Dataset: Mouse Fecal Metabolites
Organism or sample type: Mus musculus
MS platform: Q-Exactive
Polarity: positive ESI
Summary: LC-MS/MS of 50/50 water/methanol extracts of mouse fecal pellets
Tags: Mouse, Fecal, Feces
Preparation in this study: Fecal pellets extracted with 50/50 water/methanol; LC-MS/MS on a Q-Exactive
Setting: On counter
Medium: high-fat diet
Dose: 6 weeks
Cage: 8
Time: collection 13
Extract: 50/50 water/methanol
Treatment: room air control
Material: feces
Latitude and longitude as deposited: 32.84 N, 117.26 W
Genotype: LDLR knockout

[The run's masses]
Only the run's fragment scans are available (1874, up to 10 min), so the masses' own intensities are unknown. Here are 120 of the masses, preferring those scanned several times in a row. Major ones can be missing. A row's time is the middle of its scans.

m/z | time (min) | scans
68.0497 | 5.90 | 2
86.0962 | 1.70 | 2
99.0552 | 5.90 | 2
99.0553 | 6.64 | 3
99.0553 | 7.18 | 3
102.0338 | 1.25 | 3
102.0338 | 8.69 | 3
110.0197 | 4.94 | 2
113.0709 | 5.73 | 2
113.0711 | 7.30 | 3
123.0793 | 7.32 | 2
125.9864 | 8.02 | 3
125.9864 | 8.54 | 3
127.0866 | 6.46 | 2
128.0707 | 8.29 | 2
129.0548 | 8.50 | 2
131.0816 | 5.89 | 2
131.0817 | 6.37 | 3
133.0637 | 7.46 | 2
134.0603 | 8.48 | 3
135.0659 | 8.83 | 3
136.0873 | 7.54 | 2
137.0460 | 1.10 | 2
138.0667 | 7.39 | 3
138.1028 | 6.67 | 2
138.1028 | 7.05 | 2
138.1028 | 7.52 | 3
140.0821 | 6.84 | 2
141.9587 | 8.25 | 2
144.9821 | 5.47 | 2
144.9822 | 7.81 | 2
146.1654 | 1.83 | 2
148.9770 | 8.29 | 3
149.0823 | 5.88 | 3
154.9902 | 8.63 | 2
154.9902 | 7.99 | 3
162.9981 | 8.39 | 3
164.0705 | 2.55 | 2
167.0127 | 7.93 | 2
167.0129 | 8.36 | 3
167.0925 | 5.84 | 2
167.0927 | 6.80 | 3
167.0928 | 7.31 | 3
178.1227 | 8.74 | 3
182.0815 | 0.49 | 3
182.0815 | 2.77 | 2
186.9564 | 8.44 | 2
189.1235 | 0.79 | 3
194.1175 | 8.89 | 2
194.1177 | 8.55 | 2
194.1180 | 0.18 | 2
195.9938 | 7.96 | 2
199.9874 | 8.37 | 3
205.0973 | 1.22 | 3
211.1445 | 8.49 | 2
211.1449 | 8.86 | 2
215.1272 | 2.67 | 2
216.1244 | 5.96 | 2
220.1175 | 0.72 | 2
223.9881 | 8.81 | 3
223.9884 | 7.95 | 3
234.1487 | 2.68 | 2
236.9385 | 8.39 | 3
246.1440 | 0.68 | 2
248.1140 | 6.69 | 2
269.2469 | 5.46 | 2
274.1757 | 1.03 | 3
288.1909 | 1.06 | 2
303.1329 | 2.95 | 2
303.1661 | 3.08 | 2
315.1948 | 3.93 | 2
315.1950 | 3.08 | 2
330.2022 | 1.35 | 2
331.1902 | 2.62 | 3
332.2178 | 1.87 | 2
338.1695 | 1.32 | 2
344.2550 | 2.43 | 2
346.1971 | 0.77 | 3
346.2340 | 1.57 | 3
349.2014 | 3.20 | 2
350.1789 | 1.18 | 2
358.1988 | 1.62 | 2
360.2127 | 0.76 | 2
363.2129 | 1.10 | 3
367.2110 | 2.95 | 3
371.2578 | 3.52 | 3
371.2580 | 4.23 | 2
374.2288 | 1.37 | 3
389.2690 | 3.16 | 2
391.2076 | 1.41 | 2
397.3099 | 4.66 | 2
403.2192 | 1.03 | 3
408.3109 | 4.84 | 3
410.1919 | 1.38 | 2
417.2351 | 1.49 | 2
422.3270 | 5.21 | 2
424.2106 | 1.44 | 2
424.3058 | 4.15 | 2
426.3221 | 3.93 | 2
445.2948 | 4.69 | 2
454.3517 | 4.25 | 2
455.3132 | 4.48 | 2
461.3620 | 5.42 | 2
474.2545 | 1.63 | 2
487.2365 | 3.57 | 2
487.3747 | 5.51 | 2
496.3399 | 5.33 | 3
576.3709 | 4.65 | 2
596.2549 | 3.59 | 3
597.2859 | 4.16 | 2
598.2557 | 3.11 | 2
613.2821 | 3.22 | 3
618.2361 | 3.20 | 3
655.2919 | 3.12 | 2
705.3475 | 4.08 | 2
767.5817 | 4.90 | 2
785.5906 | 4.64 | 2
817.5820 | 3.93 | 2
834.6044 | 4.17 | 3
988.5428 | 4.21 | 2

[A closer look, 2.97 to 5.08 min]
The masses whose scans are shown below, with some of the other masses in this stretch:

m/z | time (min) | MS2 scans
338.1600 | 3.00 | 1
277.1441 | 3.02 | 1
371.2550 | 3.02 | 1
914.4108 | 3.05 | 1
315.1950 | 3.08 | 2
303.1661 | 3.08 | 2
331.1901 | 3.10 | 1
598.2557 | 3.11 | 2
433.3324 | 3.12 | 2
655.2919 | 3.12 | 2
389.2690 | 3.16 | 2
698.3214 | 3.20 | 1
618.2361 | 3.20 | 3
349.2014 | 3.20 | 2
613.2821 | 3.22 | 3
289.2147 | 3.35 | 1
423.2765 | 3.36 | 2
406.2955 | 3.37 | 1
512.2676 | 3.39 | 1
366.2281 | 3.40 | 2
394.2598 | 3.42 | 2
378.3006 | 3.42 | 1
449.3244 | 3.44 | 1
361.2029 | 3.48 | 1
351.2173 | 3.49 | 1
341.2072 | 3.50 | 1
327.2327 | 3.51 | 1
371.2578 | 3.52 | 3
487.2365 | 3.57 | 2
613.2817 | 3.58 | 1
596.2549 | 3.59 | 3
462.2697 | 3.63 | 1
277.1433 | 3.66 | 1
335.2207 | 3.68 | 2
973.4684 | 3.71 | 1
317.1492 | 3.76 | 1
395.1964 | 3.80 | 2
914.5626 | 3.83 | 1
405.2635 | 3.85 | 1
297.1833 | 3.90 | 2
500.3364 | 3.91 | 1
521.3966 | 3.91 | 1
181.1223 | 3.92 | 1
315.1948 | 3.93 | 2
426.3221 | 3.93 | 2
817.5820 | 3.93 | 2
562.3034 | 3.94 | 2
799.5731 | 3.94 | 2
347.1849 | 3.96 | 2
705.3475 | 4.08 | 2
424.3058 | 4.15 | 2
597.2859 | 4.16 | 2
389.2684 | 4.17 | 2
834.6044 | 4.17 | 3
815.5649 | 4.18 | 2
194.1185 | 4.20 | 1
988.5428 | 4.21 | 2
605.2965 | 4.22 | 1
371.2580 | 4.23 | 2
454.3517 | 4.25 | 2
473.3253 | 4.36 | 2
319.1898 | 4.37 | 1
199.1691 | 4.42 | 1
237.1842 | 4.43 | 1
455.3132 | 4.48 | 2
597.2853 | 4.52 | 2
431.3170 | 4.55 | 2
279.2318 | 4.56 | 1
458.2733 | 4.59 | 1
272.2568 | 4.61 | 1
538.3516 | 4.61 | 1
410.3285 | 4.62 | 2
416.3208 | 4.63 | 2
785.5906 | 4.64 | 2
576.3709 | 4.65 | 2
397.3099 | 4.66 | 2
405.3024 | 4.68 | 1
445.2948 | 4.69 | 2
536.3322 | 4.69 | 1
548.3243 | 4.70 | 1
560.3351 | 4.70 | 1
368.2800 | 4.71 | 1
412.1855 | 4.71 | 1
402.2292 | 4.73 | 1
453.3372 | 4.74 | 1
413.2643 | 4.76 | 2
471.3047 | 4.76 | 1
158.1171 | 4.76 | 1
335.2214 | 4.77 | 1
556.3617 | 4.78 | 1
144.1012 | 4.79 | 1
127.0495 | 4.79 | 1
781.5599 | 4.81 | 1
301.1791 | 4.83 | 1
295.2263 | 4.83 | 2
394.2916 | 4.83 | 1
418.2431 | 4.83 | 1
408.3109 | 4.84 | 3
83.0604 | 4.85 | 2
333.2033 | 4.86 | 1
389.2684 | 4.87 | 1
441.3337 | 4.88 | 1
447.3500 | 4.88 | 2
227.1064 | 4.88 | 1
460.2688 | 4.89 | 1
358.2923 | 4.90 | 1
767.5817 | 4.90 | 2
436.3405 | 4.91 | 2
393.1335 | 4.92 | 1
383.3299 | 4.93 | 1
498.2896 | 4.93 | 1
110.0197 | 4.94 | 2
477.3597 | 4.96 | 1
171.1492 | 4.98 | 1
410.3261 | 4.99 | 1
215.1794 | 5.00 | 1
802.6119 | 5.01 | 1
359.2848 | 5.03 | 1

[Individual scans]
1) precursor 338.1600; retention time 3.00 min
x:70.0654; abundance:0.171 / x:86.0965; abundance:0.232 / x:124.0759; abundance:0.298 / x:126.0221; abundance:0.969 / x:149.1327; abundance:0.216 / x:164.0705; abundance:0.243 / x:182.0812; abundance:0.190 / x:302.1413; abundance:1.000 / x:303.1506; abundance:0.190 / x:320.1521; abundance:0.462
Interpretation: By mass alone: 149.1327 C11H17+, 86.0965 C5H12N+, 70.0654 C4H8N+. Often a marker: 86.0965 (leucine or isoleucine immonium), 70.0654 (proline immonium); isomers are possible. No confident formula. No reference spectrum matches.

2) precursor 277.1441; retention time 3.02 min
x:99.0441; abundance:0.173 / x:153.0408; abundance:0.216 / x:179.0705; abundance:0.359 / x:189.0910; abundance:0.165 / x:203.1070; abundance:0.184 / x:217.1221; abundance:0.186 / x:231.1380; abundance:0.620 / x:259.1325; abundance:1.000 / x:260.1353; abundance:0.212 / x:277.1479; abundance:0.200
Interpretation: Losses from the precursor: H2O to 259.1325, CH2O2 to 231.1380, C2H4O2 to 217.1221. No confident formula. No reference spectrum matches.

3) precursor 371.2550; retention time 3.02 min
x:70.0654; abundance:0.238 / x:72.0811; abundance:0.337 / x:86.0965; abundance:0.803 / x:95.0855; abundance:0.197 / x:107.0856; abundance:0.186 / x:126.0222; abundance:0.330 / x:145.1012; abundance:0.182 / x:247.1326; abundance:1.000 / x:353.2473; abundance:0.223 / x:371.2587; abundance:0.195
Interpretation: By mass alone: 145.1012 C11H13+, 107.0856 C8H11+, 95.0855 C7H11+, 86.0965 C5H12N+, 72.0811 C4H10N+, 70.0654 C4H8N+. Often a marker: 86.0965 (leucine or isoleucine immonium), 70.0654 (proline immonium); isomers are possible. No confident formula. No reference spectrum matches.

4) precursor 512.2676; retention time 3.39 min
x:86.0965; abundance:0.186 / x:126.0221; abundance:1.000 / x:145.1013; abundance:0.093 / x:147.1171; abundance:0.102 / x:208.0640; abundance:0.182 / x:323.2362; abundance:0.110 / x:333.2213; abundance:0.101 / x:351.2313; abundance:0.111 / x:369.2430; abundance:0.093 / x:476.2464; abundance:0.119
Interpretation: Likely formula C26H41NO7S ([M+H]+, ion C26H42NO7S+). (p = 0.83). Likely class: Steroids and steroid derivatives.
Assigned peaks: 86.0965 C5H12N+; 126.0221 C2H8NO3S+; 145.1013 C11H13+; 147.1171 C11H15+; 208.0640 C7H14NO4S+; 323.2362 C23H31O+; 333.2213 C24H29O+; 351.2313 C24H31O2+; 369.2430 C24H33O3+; 476.2464 C26H38NO5S+ loss of 2 H2O

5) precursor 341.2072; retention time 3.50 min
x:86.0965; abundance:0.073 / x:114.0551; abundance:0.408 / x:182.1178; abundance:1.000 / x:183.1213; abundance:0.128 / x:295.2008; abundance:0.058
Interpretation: Likely formula C17H28N2O5 ([M+H]+, ion C17H29N2O5+). (p = 0.88). Likely class: Carboxylic acids and derivatives.
Assigned peaks: 86.0965 C5H12N+; 114.0551 C5H8NO2+; 182.1178 C10H16NO2+; 295.2008 C16H27N2O3+ loss of CH2O2

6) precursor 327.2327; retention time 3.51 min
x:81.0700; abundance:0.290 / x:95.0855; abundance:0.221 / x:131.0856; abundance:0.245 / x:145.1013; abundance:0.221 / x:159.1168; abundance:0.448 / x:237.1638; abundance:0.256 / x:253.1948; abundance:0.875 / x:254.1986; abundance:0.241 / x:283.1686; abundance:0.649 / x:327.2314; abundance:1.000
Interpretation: By mass alone: 159.1168 C12H15+, 145.1013 C11H13+, 131.0856 C10H11+, 95.0855 C7H11+, 81.0700 C6H9+. No confident formula. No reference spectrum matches.

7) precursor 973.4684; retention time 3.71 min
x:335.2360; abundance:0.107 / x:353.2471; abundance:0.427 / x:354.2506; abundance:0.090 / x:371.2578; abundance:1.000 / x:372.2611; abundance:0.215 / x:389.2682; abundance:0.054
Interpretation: Composition C48H77O16S2+; not identified further. (p = 0.94). Likely class: Steroids and steroid derivatives. This ion alone may not settle the call.
Assigned peaks: 335.2360 C24H31O+; 353.2471 C24H33O2+; 371.2578 C24H35O3+; 389.2682 C24H37O4+

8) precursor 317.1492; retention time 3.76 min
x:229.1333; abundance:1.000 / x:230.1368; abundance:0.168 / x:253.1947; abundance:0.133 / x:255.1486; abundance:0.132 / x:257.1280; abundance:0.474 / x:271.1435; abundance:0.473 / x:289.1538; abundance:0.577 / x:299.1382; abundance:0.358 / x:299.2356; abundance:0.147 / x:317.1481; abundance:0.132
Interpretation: Composition C17H21N2O4+; not identified further. (p = 0.99).
Assigned peaks: 229.1333 C14H17N2O+ loss of C3H4O3; 255.1486 C16H19N2O+ loss of CH2O3; 257.1280 C15H17N2O2+ loss of C2H4O2; 271.1435 C16H19N2O2+ loss of CH2O2; 289.1538 C16H21N2O3+ loss of CO; 299.1382 C17H19N2O3+ loss of H2O; 317.1481 C17H21N2O4+ (precursor)

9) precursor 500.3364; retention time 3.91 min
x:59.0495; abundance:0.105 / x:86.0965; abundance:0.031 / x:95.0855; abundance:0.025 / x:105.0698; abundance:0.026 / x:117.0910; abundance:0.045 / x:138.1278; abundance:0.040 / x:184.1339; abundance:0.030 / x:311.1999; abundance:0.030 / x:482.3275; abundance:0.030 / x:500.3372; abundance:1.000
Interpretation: The ion is best explained as C30H46NO5+.
Assigned peaks: 59.0495 C3H7O+; 86.0965 C5H12N+; 95.0855 C7H11+; 105.0698 C8H9+; 117.0910 C6H13O2+; 138.1278 C9H16N+; 184.1339 C10H18NO2+; 311.1999 C21H27O2+; 482.3275 C30H44NO4+ loss of H2O; 500.3372 C30H46NO5+ (precursor)

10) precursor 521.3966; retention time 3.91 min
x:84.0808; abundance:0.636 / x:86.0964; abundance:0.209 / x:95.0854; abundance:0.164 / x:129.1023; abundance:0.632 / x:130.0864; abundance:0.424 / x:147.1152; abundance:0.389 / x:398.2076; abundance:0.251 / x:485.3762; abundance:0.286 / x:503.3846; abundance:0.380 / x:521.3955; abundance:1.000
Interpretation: Likely formula C30H52N2O5 ([M+H]+, ion C30H53N2O5+). (p = 0.94). Likely class: Steroids and steroid derivatives.
Assigned peaks: 84.0808 C5H10N+; 86.0964 C5H12N+; 95.0854 C7H11+; 129.1023 C6H13N2O+; 130.0864 C6H12NO2+; 485.3762 C30H49N2O3+ loss of 2 H2O; 503.3846 C30H51N2O4+ loss of H2O; 521.3955 C30H53N2O5+ (precursor)

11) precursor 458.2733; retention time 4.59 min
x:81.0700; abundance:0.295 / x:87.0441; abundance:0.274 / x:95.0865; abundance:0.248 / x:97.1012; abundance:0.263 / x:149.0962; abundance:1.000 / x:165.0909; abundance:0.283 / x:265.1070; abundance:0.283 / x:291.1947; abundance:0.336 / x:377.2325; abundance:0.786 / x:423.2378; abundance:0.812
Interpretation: Losses from the precursor: H2O + NH3 to 423.2378. By mass alone: 97.1012 C7H13+, 95.0865 C7H11+, 87.0441 C4H7O2+, 81.0700 C6H9+. No confident formula. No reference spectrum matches.

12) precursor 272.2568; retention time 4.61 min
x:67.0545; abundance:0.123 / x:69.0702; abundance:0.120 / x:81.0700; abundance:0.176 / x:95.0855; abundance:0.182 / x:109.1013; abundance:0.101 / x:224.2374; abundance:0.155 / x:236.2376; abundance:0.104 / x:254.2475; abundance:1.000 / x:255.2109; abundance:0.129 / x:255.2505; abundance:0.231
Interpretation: Likely formula C16H33NO2 ([M+H]+, ion C16H34NO2+). (p = 0.94).
Assigned peaks: 67.0545 C5H7+; 69.0702 C5H9+; 81.0700 C6H9+; 95.0855 C7H11+; 109.1013 C8H13+; 224.2374 C15H30N+ loss of CH4O2; 236.2376 C16H30N+ loss of 2 H2O; 254.2475 C16H32NO+ loss of H2O

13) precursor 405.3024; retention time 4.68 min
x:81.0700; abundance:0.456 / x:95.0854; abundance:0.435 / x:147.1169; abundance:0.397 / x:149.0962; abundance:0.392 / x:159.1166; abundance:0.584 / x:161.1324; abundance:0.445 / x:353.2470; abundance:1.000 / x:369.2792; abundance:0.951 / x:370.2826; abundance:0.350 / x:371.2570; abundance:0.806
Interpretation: Likely formula C25H40O4 ([M+H]+, ion C25H41O4+). (p = 0.78). Likely class: Steroids and steroid derivatives.
Chance of each structure for C25H40O4 [M+H]+: COC(=O)CCC(C)C1CCC2C3C(O)CC4=CC(O)CCC4(C)C3CCC12C: 7%; COC(=O)CCC(C)C1CCC2C3CCC4CC(O)CCC4(C)C34OC4CC12C: 5%; not listed: 88%
Assigned peaks: 81.0700 C6H9+; 95.0854 C7H11+; 147.1169 C11H15+; 149.0962 C10H13O+; 159.1166 C12H15+; 161.1324 C12H17+; 353.2470 C24H33O2+; 369.2792 C25H37O2+ loss of 2 H2O; 371.2570 C24H35O3+

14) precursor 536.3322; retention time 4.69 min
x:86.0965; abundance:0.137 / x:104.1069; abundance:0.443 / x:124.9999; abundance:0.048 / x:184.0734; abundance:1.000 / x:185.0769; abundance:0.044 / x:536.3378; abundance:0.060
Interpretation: Tentatively the lipid LPC 18:2;O (C26H50NO8P, [M+H]+). (p = 0.94).
Assigned peaks: 86.0965 C5H12N+; 104.1069 C5H14NO+; 124.9999 C2H6O4P+; 184.0734 C5H15NO4P+; 536.3378 C26H51NO8P+ (precursor)

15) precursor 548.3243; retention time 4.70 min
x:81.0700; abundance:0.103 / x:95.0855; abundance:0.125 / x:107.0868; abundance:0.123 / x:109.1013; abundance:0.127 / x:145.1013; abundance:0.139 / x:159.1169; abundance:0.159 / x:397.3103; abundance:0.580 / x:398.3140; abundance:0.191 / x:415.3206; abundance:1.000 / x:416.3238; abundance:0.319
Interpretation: Likely formula C27H46O8S ([M+NH4]+, ion C27H50NO8S+).

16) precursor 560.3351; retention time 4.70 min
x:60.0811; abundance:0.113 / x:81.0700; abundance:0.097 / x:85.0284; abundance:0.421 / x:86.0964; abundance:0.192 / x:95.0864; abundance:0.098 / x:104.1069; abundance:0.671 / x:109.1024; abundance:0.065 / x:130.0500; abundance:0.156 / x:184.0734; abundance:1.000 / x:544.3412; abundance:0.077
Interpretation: Likely formula C28H50NO8P ([M+H]+, ion C28H51NO8P+). (p = 0.84). Likely class: Glycerophospholipids. A better scan would help confirm this.
Assigned peaks: 60.0811 C3H10N+; 81.0700 C6H9+; 85.0284 C4H5O2+; 86.0964 C5H12N+; 95.0864 C7H11+; 104.1069 C5H14NO+; 130.0500 C5H8NO3+; 184.0734 C5H15NO4P+

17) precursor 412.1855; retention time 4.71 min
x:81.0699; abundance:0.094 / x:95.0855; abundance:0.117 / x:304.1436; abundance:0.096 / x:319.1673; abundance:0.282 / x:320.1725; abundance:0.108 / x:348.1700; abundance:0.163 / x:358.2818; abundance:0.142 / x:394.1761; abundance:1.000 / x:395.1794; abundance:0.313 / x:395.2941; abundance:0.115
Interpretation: Likely formula C22H25N3O5 ([M+H]+, ion C22H26N3O5+). (p = 0.72).
Assigned peaks: 81.0699 C6H9+; 95.0855 C7H11+; 304.1436 C19H18N3O+; 348.1700 C21H22N3O2+ loss of CH2O2 + H2O; 394.1761 C22H24N3O4+ loss of H2O

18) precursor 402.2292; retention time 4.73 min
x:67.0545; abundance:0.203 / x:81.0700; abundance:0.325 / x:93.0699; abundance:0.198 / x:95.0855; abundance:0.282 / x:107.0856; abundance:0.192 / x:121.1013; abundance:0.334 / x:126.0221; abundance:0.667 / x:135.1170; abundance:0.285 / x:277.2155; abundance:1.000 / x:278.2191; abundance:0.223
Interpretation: Tentatively the lipid FA 18:3;O amide of taurine (C20H35NO5S, [M+H]+). (p = 0.62).
Assigned peaks: 67.0545 C5H7+; 81.0700 C6H9+; 93.0699 C7H9+; 95.0855 C7H11+; 107.0856 C8H11+; 121.1013 C9H13+; 126.0221 C2H8NO3S+; 135.1170 C10H15+; 277.2155 C18H29O2+

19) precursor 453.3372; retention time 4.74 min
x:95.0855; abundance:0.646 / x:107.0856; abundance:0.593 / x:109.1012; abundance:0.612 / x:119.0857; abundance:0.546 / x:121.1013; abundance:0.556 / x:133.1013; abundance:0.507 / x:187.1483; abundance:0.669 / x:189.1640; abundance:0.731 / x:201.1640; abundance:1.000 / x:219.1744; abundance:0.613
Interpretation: By mass alone: 133.1013 C10H13+, 121.1013 C9H13+, 119.0857 C9H11+, 109.1012 C8H13+, 107.0856 C8H11+, 95.0855 C7H11+. No confident formula. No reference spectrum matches.

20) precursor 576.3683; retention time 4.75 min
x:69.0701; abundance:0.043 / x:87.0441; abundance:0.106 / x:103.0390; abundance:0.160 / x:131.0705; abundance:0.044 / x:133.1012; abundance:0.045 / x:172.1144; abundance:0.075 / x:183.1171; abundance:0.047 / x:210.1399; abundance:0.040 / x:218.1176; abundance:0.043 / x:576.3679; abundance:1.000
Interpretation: By mass alone: 133.1012 C10H13+, 103.0390 C4H7O3+, 87.0441 C4H7O2+, 69.0701 C5H9+. No confident formula. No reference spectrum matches.

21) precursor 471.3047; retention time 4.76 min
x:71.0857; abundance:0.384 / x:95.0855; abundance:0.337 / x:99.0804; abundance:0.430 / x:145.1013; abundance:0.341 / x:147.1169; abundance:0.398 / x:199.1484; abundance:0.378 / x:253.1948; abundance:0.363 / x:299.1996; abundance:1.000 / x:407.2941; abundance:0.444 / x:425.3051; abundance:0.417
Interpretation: By mass alone: 147.1169 C11H15+, 145.1013 C11H13+, 95.0855 C7H11+, 71.0857 C5H11+. No confident formula. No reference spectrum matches.

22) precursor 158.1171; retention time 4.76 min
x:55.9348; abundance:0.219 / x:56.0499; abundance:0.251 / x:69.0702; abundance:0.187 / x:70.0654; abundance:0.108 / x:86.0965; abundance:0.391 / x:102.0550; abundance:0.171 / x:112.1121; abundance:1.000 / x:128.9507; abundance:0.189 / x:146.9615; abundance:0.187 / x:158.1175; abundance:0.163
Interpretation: Likely formula C8H15NO2 ([M+H]+, ion C8H16NO2+). (p = 0.86).
Assigned peaks: 56.0499 C3H6N+; 69.0702 C5H9+ loss of C3H7NO2; 70.0654 C4H8N+ loss of C4H8O2; 86.0965 C5H12N+ loss of C3H4O2; 102.0550 C4H8NO2+ loss of C4H8; 112.1121 C7H14N+ loss of CH2O2; 158.1175 C8H16NO2+ (precursor)

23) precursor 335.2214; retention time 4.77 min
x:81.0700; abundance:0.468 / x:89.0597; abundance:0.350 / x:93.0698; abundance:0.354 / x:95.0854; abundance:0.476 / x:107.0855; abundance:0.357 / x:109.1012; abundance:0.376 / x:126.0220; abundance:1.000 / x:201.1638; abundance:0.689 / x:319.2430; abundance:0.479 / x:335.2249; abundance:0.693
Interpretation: By mass alone: 109.1012 C8H13+, 107.0855 C8H11+, 95.0854 C7H11+, 93.0698 C7H9+, 89.0597 C4H9O2+, 81.0700 C6H9+. Often a marker: 89.0597 (polyethylene glycol unit); isomers are possible. No confident formula. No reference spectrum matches.

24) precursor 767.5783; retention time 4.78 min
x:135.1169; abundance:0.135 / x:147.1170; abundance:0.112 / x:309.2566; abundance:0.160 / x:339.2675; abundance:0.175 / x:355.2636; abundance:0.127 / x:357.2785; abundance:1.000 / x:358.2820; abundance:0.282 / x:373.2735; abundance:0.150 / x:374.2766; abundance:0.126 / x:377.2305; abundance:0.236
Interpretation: [M+H]+ of C48H78O7; a weak lead is CC(CCC(=O)OC1CCC2(C)C(C1)CC(O)C1C2CCC2(C)C(C(C)CCC(=O)O)CCC12)C1CCC2C3C(O)CC4CC(O)CCC4(C)C3CCC12C or something close to it. (p = 0.50). Likely class: Steroids and steroid derivatives.
Chance of each structure for C48H78O7 [M+H]+: CC(CCC(=O)OC1CCC2(C)C(C1)CC(O)C1C2CCC2(C)C(C(C)CCC(=O)O)CCC12)C1CCC2C3C(O)CC4CC(O)CCC4(C)C3CCC12C: 15%; CC(CCC(=O)OC1CCC2(C)C(CCC3C2CC(O)C2(C)C(C(C)CCC(=O)O)CCC32)C1)C1CCC2C3CCC4CC(O)CCC4(C)C3CC(O)C12C: 5%; not listed: 80%
Assigned peaks: 135.1169 C10H15+; 147.1170 C11H15+; 309.2566 C23H33+; 339.2675 C24H35O+; 355.2636 C24H35O2+; 357.2785 C24H37O2+; 373.2735 C24H37O3+; 377.2305 C22H33O5+

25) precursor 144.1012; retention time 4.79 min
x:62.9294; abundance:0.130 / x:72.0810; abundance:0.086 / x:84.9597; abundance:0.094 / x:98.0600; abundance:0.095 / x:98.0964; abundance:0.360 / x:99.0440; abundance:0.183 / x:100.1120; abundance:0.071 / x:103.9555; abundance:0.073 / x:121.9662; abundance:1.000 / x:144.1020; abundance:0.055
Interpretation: Composition C7H14NO2+; not identified further. Some main peaks are unassigned, so the spectrum may be mixed.

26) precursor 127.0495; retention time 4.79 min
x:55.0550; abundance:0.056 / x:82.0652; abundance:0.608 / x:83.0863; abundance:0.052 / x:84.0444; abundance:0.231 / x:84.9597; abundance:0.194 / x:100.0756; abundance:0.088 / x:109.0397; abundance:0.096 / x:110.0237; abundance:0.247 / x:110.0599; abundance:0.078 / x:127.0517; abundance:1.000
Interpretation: Composition C5H7N2O2+; not identified further.

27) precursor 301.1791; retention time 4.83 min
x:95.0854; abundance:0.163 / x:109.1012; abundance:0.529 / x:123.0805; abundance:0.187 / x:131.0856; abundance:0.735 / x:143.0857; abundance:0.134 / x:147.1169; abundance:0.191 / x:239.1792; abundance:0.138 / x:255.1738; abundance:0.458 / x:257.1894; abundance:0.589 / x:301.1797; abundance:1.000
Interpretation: Composition C19H25O3+; not identified further. A better scan would help confirm this. (p = 0.93).
Assigned peaks: 95.0854 C7H11+; 109.1012 C8H13+; 123.0805 C8H11O+; 131.0856 C10H11+; 143.0857 C11H11+; 147.1169 C11H15+; 239.1792 C18H23+ loss of CH2O3; 255.1738 C18H23O+ loss of CH2O2; 257.1894 C18H25O+ loss of CO2; 301.1797 C19H25O3+ (precursor)

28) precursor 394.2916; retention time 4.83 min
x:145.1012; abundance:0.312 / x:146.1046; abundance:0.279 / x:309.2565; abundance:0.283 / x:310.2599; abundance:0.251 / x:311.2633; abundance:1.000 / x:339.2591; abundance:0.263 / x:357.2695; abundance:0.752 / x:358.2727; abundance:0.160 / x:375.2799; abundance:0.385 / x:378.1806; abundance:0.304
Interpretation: By mass alone: 145.1012 C11H13+. No confident formula. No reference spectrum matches.

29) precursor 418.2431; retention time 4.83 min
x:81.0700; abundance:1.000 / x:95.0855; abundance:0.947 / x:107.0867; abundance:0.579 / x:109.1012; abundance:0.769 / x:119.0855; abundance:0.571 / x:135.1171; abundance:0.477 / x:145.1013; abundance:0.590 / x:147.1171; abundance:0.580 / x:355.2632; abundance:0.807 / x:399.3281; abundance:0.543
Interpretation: By mass alone: 147.1171 C11H15+, 145.1013 C11H13+, 135.1171 C10H15+, 119.0855 C9H11+, 109.1012 C8H13+, 107.0867 C8H11+, 95.0855 C7H11+, 81.0700 C6H9+. No confident formula. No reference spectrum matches.

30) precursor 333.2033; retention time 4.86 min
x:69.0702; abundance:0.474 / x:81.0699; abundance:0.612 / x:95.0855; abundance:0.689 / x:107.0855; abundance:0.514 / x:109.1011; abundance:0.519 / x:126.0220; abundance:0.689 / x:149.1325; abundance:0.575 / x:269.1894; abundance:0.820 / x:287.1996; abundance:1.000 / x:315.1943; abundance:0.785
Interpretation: Losses from the precursor: H2O to 315.1943, CH2O2 to 287.1996. By mass alone: 149.1325 C11H17+, 109.1011 C8H13+, 107.0855 C8H11+, 95.0855 C7H11+, 81.0699 C6H9+, 69.0702 C5H9+. Formula candidates: C18H30NaO4+ 0.43. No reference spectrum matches.

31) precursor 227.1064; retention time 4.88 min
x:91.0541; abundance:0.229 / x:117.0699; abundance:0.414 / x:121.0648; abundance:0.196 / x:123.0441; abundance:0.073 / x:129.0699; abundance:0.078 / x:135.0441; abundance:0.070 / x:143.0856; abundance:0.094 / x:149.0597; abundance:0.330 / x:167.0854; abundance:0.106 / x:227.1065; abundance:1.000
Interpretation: [M+H]+ of C15H14O2; best candidate, uncertain: Pinosylvin methyl ether, COc1cc(O)cc(C=Cc2ccccc2)c1. (p = 0.65). Likely class: Stilbenes.
Chance of each structure for C15H14O2 [M+H]+: Pinosylvin methyl ether, COc1cc(O)cc(C=Cc2ccccc2)c1: 65%; C=C1C(OC)=CC(=O)C1C=Cc1ccccc1: 4%; 5-methoxy-2-[(E)-2-phenylethenyl]phenol, COc1ccc(C=Cc2ccccc2)c(O)c1: 3%; not listed: 28%
Assigned peaks: 91.0541 C7H7+; 117.0699 C9H9+; 121.0648 C8H9O+; 123.0441 C7H7O2+; 129.0699 C10H9+ loss of C5H6O2; 135.0441 C8H7O2+ loss of C7H8; 143.0856 C11H11+ loss of C4H4O2; 149.0597 C9H9O2+ loss of C6H6; 167.0854 C13H11+ loss of C2H4O2; 227.1065 C15H15O2+ (precursor)

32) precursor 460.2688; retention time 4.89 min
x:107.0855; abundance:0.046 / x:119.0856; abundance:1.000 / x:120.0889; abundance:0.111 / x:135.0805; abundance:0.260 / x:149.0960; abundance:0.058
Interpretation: By mass alone: 119.0856 C9H11+. No confident formula. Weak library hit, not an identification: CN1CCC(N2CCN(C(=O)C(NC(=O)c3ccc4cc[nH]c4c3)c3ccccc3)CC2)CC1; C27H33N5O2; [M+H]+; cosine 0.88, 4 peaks.

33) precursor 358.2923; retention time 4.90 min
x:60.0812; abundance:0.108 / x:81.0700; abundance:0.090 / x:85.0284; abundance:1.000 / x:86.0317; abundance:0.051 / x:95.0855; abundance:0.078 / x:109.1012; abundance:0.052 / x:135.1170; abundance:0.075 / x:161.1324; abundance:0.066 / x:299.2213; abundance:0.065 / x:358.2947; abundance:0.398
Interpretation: Composition C20H40NO4+; not identified further. (p = 0.98). Likely class: Fatty Acyls.
Assigned peaks: 60.0812 C3H10N+; 81.0700 C6H9+; 85.0284 C4H5O2+; 95.0855 C7H11+; 109.1012 C8H13+; 135.1170 C10H15+; 161.1324 C12H17+; 299.2213 C17H31O4+ loss of C3H9N; 358.2947 C20H40NO4+ (precursor)

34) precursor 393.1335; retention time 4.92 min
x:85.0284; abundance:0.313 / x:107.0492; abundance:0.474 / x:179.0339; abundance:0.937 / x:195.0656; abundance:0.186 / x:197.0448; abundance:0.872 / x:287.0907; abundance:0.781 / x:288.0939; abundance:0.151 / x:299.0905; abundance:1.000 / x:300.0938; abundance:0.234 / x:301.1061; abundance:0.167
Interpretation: Likely formula C23H20O6 ([M+H]+, ion C23H21O6+). (p = 0.95). Likely class: Diarylheptanoids.
Chance of each structure for C23H20O6 [M+H]+: COc1cc(O)c(Cc2ccccc2O)c(O)c1C(=O)C=Cc1ccc(O)cc1: 17%; methylphelligrin A, COc1cc2c(c(O)c1Cc1ccccc1O)C(=O)CC(c1ccc(O)cc1)O2: 14%; Methylphelligrin B, COc1cc(O)c2c(c1Cc1ccccc1O)OC(c1ccc(O)cc1)CC2=O: 11%; COc1cc(O)c(Cc2ccccc2O)c2c1C(=O)CC(c1ccc(O)cc1)O2 (in silico): 10%; not listed: 48%
Assigned peaks: 85.0284 C4H5O2+; 107.0492 C7H7O+; 179.0339 C9H7O4+; 195.0656 C10H11O4+; 197.0448 C9H9O5+; 287.0907 C16H15O5+; 299.0905 C17H15O5+ loss of C6H6O; 301.1061 C17H17O5+ loss of C6H4O

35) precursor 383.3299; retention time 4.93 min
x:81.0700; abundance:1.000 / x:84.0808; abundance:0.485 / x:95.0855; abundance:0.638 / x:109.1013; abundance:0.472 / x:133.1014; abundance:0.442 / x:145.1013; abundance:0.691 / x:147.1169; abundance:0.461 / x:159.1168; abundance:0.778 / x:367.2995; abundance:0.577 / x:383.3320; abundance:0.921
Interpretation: By mass alone: 159.1168 C12H15+, 147.1169 C11H15+, 145.1013 C11H13+, 133.1014 C10H13+, 109.1013 C8H13+, 95.0855 C7H11+, 84.0808 C5H10N+, 81.0700 C6H9+. Often a marker: 84.0808 (lysine or pipecolate immonium); isomers are possible. No confident formula. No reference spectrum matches.

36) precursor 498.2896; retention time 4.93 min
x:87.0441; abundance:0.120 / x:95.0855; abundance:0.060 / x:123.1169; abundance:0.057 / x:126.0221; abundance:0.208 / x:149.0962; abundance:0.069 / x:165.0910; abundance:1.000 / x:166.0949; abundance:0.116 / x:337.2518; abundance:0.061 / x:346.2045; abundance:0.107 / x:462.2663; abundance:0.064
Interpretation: Likely formula C26H43NO6S ([M+H]+, ion C26H44NO6S+). (p = 0.85). Likely class: Prenol lipids.
Chance of each structure for C26H43NO6S [M+H]+: Cc1c(C)c2c(c(C)c1O)CCC(C)(CCCC(C)CCCC(C)C(=O)NCCS(=O)(=O)O)O2 (in silico): 15%; not listed: 85%
Assigned peaks: 87.0441 C4H7O2+; 95.0855 C7H11+; 123.1169 C9H15+; 126.0221 C2H8NO3S+; 149.0962 C10H13O+; 165.0910 C10H13O2+; 337.2518 C24H33O+; 346.2045 C17H32NO4S+; 462.2663 C26H40NO4S+ loss of 2 H2O

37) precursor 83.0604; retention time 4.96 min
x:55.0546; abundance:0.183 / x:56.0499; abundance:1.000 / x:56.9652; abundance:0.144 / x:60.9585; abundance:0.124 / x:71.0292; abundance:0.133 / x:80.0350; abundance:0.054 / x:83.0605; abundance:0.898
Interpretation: [M+H]+ of C4H6N2; best candidate, uncertain: Fomepizole, Cc1cn[nH]c1. (p = 0.65). Likely class: Azoles.
Chance of each structure for C4H6N2 [M+H]+: Fomepizole, Cc1cn[nH]c1: 65%; 4-methylimidazole, Cc1cnc[nH]1: 7%; not listed: 28%
Assigned peaks: 56.0499 C3H6N+ loss of HCN; 83.0605 C4H7N2+ (precursor)

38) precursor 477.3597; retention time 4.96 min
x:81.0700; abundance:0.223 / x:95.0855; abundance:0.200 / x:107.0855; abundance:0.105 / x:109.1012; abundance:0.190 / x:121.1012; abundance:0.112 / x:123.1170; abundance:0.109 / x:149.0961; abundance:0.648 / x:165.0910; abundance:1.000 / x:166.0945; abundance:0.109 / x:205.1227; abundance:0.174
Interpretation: Likely formula C29H48O5 ([M+H]+, ion C29H49O5+). (p = 0.90). Likely class: Prenol lipids.
Chance of each structure for C29H48O5 [M+H]+: CC1=C(C)C(=O)C(CCC(C)(O)CCCC(C)CCCC(C)CCCC(C)C(=O)O)=C(C)C1=O: 12%; Cc1c(C)c2c(c(C)c1O)CCC(C)(CCCC(C)CCCC(C)(O)CCCC(C)C(=O)O)O2 (in silico): 9%; Cc1c(C)c2c(c(C)c1O)C=CC(C)(CCCC(CO)CCCC(CO)CCCC(C)CO)O2: 4%; not listed: 75%
Assigned peaks: 81.0700 C6H9+; 95.0855 C7H11+; 107.0855 C8H11+; 109.1012 C8H13+; 121.1012 C9H13+; 123.1170 C9H15+; 149.0961 C10H13O+; 165.0910 C10H13O2+; 205.1227 C13H17O2+

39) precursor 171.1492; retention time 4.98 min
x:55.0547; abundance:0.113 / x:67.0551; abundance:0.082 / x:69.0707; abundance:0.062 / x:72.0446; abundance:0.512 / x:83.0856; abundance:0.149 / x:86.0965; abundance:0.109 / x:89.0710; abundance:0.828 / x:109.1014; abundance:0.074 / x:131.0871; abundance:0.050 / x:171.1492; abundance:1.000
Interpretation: [M+H]+ of C9H18N2O; best candidate, uncertain: 3-Cyclohexyl-1,1-dimethylurea, CN(C)C(=O)NC1CCCCC1. (p = 0.63).
Chance of each structure for C9H18N2O [M+H]+: 3-Cyclohexyl-1,1-dimethylurea, CN(C)C(=O)NC1CCCCC1: 63%; not listed: 37%
Assigned peaks: 55.0547 C4H7+; 67.0551 C5H7+; 69.0707 C5H9+; 72.0446 C3H6NO+ loss of C6H13N; 83.0856 C6H11+ loss of C3H8N2O; 86.0965 C5H12N+ loss of C4H7NO; 89.0710 C3H9N2O+ loss of C6H10; 109.1014 C8H13+ loss of CH6N2O; 171.1492 C9H19N2O+ (precursor)

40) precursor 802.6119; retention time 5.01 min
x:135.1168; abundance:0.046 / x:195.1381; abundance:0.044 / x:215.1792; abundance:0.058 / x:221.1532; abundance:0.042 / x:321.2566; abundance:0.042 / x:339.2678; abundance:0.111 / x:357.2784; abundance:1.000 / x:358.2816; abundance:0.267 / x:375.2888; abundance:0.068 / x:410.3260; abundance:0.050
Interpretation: Tentative composition C48H84NO8+. This ion alone may not settle the call. (p = 0.89).
Assigned peaks: 135.1168 C10H15+; 195.1381 C12H19O2+; 215.1792 C16H23+; 221.1532 C14H21O2+; 321.2566 C24H33+; 339.2678 C24H35O+; 357.2784 C24H37O2+; 375.2888 C24H39O3+; 410.3260 C24H44NO4+

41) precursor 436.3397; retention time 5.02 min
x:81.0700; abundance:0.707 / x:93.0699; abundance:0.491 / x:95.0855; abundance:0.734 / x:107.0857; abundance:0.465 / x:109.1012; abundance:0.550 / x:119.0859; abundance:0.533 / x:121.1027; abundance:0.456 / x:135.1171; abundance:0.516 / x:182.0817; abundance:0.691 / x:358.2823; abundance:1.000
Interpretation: Tentative composition C26H46NO4+. (p = 0.78).
Assigned peaks: 81.0700 C6H9+; 93.0699 C7H9+; 95.0855 C7H11+; 107.0857 C8H11+; 109.1012 C8H13+; 119.0859 C9H11+; 135.1171 C10H15+; 182.0817 C9H12NO3+

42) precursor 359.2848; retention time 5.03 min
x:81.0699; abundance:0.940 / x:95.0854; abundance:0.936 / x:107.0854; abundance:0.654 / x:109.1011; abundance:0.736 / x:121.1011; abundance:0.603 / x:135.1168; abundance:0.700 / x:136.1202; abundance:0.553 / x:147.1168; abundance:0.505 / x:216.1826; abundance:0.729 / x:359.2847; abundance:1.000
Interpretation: By mass alone: 147.1168 C11H15+, 135.1168 C10H15+, 121.1011 C9H13+, 109.1011 C8H13+, 107.0854 C8H11+, 95.0854 C7H11+, 81.0699 C6H9+. No confident formula. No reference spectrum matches.

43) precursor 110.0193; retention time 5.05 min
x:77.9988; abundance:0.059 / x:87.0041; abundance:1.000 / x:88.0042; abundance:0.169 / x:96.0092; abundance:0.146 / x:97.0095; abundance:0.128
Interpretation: Likely inorganic or metal-containing ion. A better scan would help confirm this. (p = 0.89)

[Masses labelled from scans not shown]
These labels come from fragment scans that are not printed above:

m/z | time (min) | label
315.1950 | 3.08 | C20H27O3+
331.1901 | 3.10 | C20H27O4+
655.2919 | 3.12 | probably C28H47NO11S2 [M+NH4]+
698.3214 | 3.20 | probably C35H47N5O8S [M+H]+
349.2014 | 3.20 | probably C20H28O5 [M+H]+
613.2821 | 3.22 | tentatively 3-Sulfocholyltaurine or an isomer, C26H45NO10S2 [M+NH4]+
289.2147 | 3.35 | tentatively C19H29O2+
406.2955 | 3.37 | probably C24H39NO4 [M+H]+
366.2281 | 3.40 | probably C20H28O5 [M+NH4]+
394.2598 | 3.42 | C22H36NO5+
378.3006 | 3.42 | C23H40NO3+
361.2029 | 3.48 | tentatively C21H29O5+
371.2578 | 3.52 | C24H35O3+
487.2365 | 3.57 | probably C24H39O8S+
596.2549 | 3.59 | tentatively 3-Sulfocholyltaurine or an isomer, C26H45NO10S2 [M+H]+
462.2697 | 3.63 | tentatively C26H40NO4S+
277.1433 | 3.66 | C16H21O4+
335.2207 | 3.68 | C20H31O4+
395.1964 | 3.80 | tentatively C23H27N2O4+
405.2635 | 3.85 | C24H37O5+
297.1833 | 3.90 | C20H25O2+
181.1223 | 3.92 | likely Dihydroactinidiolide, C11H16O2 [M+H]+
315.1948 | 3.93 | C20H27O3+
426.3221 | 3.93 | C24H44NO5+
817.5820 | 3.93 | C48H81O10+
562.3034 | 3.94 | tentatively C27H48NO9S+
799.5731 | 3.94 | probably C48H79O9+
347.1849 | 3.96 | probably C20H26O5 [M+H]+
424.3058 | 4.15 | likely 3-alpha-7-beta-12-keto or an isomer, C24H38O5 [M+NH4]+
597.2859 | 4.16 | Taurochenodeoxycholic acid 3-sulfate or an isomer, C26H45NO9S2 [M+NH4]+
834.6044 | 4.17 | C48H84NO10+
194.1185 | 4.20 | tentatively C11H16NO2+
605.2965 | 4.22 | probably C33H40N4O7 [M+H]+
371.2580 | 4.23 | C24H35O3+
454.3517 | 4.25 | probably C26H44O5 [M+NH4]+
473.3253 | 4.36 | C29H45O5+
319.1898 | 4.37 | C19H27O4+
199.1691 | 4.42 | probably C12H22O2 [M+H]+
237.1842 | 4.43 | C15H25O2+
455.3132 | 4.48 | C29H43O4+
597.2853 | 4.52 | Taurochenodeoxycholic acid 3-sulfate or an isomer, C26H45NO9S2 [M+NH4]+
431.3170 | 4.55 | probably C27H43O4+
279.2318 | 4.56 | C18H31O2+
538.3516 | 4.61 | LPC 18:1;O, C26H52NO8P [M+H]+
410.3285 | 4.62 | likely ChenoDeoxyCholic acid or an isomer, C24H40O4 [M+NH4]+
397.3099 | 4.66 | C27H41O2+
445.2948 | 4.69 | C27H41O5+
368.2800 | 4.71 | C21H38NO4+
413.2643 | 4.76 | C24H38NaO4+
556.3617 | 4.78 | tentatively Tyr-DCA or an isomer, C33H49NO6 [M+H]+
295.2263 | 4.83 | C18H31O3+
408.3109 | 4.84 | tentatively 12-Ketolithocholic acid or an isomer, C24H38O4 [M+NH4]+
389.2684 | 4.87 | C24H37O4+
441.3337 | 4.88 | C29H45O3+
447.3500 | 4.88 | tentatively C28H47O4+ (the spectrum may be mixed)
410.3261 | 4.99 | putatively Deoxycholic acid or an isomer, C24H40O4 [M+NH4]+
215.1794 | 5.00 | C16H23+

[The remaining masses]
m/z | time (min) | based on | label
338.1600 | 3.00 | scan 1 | unknown
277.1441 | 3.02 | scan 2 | unknown
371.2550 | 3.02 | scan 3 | unknown
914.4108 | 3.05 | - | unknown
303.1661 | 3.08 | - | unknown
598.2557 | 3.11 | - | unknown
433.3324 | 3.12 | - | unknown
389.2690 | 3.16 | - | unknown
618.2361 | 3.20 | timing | probably [M+Na]+ of the molecule that gives 613.2821 (tentatively 3-Sulfocholyltaurine or an isomer)
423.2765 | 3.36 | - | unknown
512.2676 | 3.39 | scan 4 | probably C26H41NO7S [M+H]+
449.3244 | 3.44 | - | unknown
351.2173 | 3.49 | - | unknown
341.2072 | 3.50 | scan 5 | probably C17H28N2O5 [M+H]+
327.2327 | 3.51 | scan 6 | unknown
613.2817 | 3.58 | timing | probably [M+NH4]+ of the molecule that gives 596.2549 (tentatively 3-Sulfocholyltaurine or an isomer)
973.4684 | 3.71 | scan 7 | probably C48H77O16S2+
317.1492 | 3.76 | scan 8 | C17H21N2O4+
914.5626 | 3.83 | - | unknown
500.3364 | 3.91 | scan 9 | C30H46NO5+
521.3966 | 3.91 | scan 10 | probably C30H52N2O5 [M+H]+
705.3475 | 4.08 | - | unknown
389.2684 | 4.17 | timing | probably [M+H-H2O]+ of the molecule that gives 424.3058 (likely 3-alpha-7-beta-12-keto or an isomer)
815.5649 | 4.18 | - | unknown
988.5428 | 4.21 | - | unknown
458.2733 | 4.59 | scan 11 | unknown
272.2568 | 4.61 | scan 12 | probably C16H33NO2 [M+H]+
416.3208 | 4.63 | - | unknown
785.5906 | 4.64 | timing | probably [2M+H]+ of the molecule that gives 410.3285 (likely ChenoDeoxyCholic acid or an isomer)
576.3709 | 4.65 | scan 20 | unknown
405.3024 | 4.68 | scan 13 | probably C25H40O4 [M+H]+
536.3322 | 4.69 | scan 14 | tentatively LPC 18:2;O, C26H50NO8P [M+H]+
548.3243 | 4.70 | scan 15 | probably C27H46O8S [M+NH4]+
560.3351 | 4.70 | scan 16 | probably C28H50NO8P [M+H]+
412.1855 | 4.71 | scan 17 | probably C22H25N3O5 [M+H]+
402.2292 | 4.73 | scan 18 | tentatively FA 18:3;O amide of taurine, C20H35NO5S [M+H]+
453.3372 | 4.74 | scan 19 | unknown
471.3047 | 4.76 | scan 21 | unknown
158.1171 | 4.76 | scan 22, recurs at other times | probably C8H15NO2 [M+H]+ (perhaps background, or a peak's tail)
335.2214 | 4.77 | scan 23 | unknown
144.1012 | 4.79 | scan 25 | probably C7H14NO2+ (the spectrum may be mixed)
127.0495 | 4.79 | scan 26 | probably C5H7N2O2+
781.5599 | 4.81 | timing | probably [2M+H]+ of the molecule that gives 408.3109 (tentatively 12-Ketolithocholic acid or an isomer)
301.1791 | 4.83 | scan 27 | probably C19H25O3+
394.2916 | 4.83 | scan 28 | unknown
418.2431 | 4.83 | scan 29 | unknown
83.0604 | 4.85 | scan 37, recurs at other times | tentatively Fomepizole, C4H6N2 [M+H]+ (perhaps background, or a peak's tail)
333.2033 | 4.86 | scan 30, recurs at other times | unknown (perhaps background, or a peak's tail)
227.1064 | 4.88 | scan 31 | tentatively Pinosylvin methyl ether, C15H14O2 [M+H]+
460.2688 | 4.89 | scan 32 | unknown
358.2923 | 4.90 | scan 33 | C20H40NO4+
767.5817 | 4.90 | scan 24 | tentatively CC(CCC(=O)OC1CCC2(C)C(C1)CC(O)C1C2CCC2(C)C(C(C)CCC(=O)O)CCC12)C1CCC2C3C(O)CC4CC(O)CCC4(C)C3CCC12C or an isomer, C48H78O7 [M+H]+
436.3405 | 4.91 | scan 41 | tentatively C26H46NO4+
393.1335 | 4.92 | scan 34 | probably C23H20O6 [M+H]+
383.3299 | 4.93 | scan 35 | unknown
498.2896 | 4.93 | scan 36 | probably C26H43NO6S [M+H]+
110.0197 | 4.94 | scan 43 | probably an inorganic or metal-containing ion
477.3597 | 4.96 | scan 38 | probably C29H48O5 [M+H]+
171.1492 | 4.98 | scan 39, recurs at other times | tentatively 3-Cyclohexyl-1,1-dimethylurea, C9H18N2O [M+H]+ (perhaps background, or a peak's tail)
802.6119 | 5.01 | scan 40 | tentatively C48H84NO8+
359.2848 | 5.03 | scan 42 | unknown

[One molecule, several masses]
- At 3.22 min, 2 masses probably come from one molecule, tentatively 3-Sulfocholyltaurine or an isomer (C26H45NO10S2): 613.2821 [M+NH4]+ and 618.2361 [M+Na]+.
- At 3.59 min, 2 masses probably come from one molecule, tentatively 3-Sulfocholyltaurine or an isomer (C26H45NO10S2): 596.2549 [M+H]+ and 613.2817 [M+NH4]+.
- At 4.15 min, 2 masses probably come from one molecule, likely 3-alpha-7-beta-12-keto or an isomer (C24H38O5): 424.3058 [M+NH4]+ and 389.2684 [M+H-H2O]+.
- At 4.62 min, 2 masses probably come from one molecule, likely ChenoDeoxyCholic acid or an isomer (C24H40O4): 410.3285 [M+NH4]+ and 785.5906 [2M+H]+.
- At 4.84 min, 2 masses probably come from one molecule, tentatively 12-Ketolithocholic acid or an isomer (C24H38O4): 408.3109 [M+NH4]+ and 781.5599 [2M+H]+.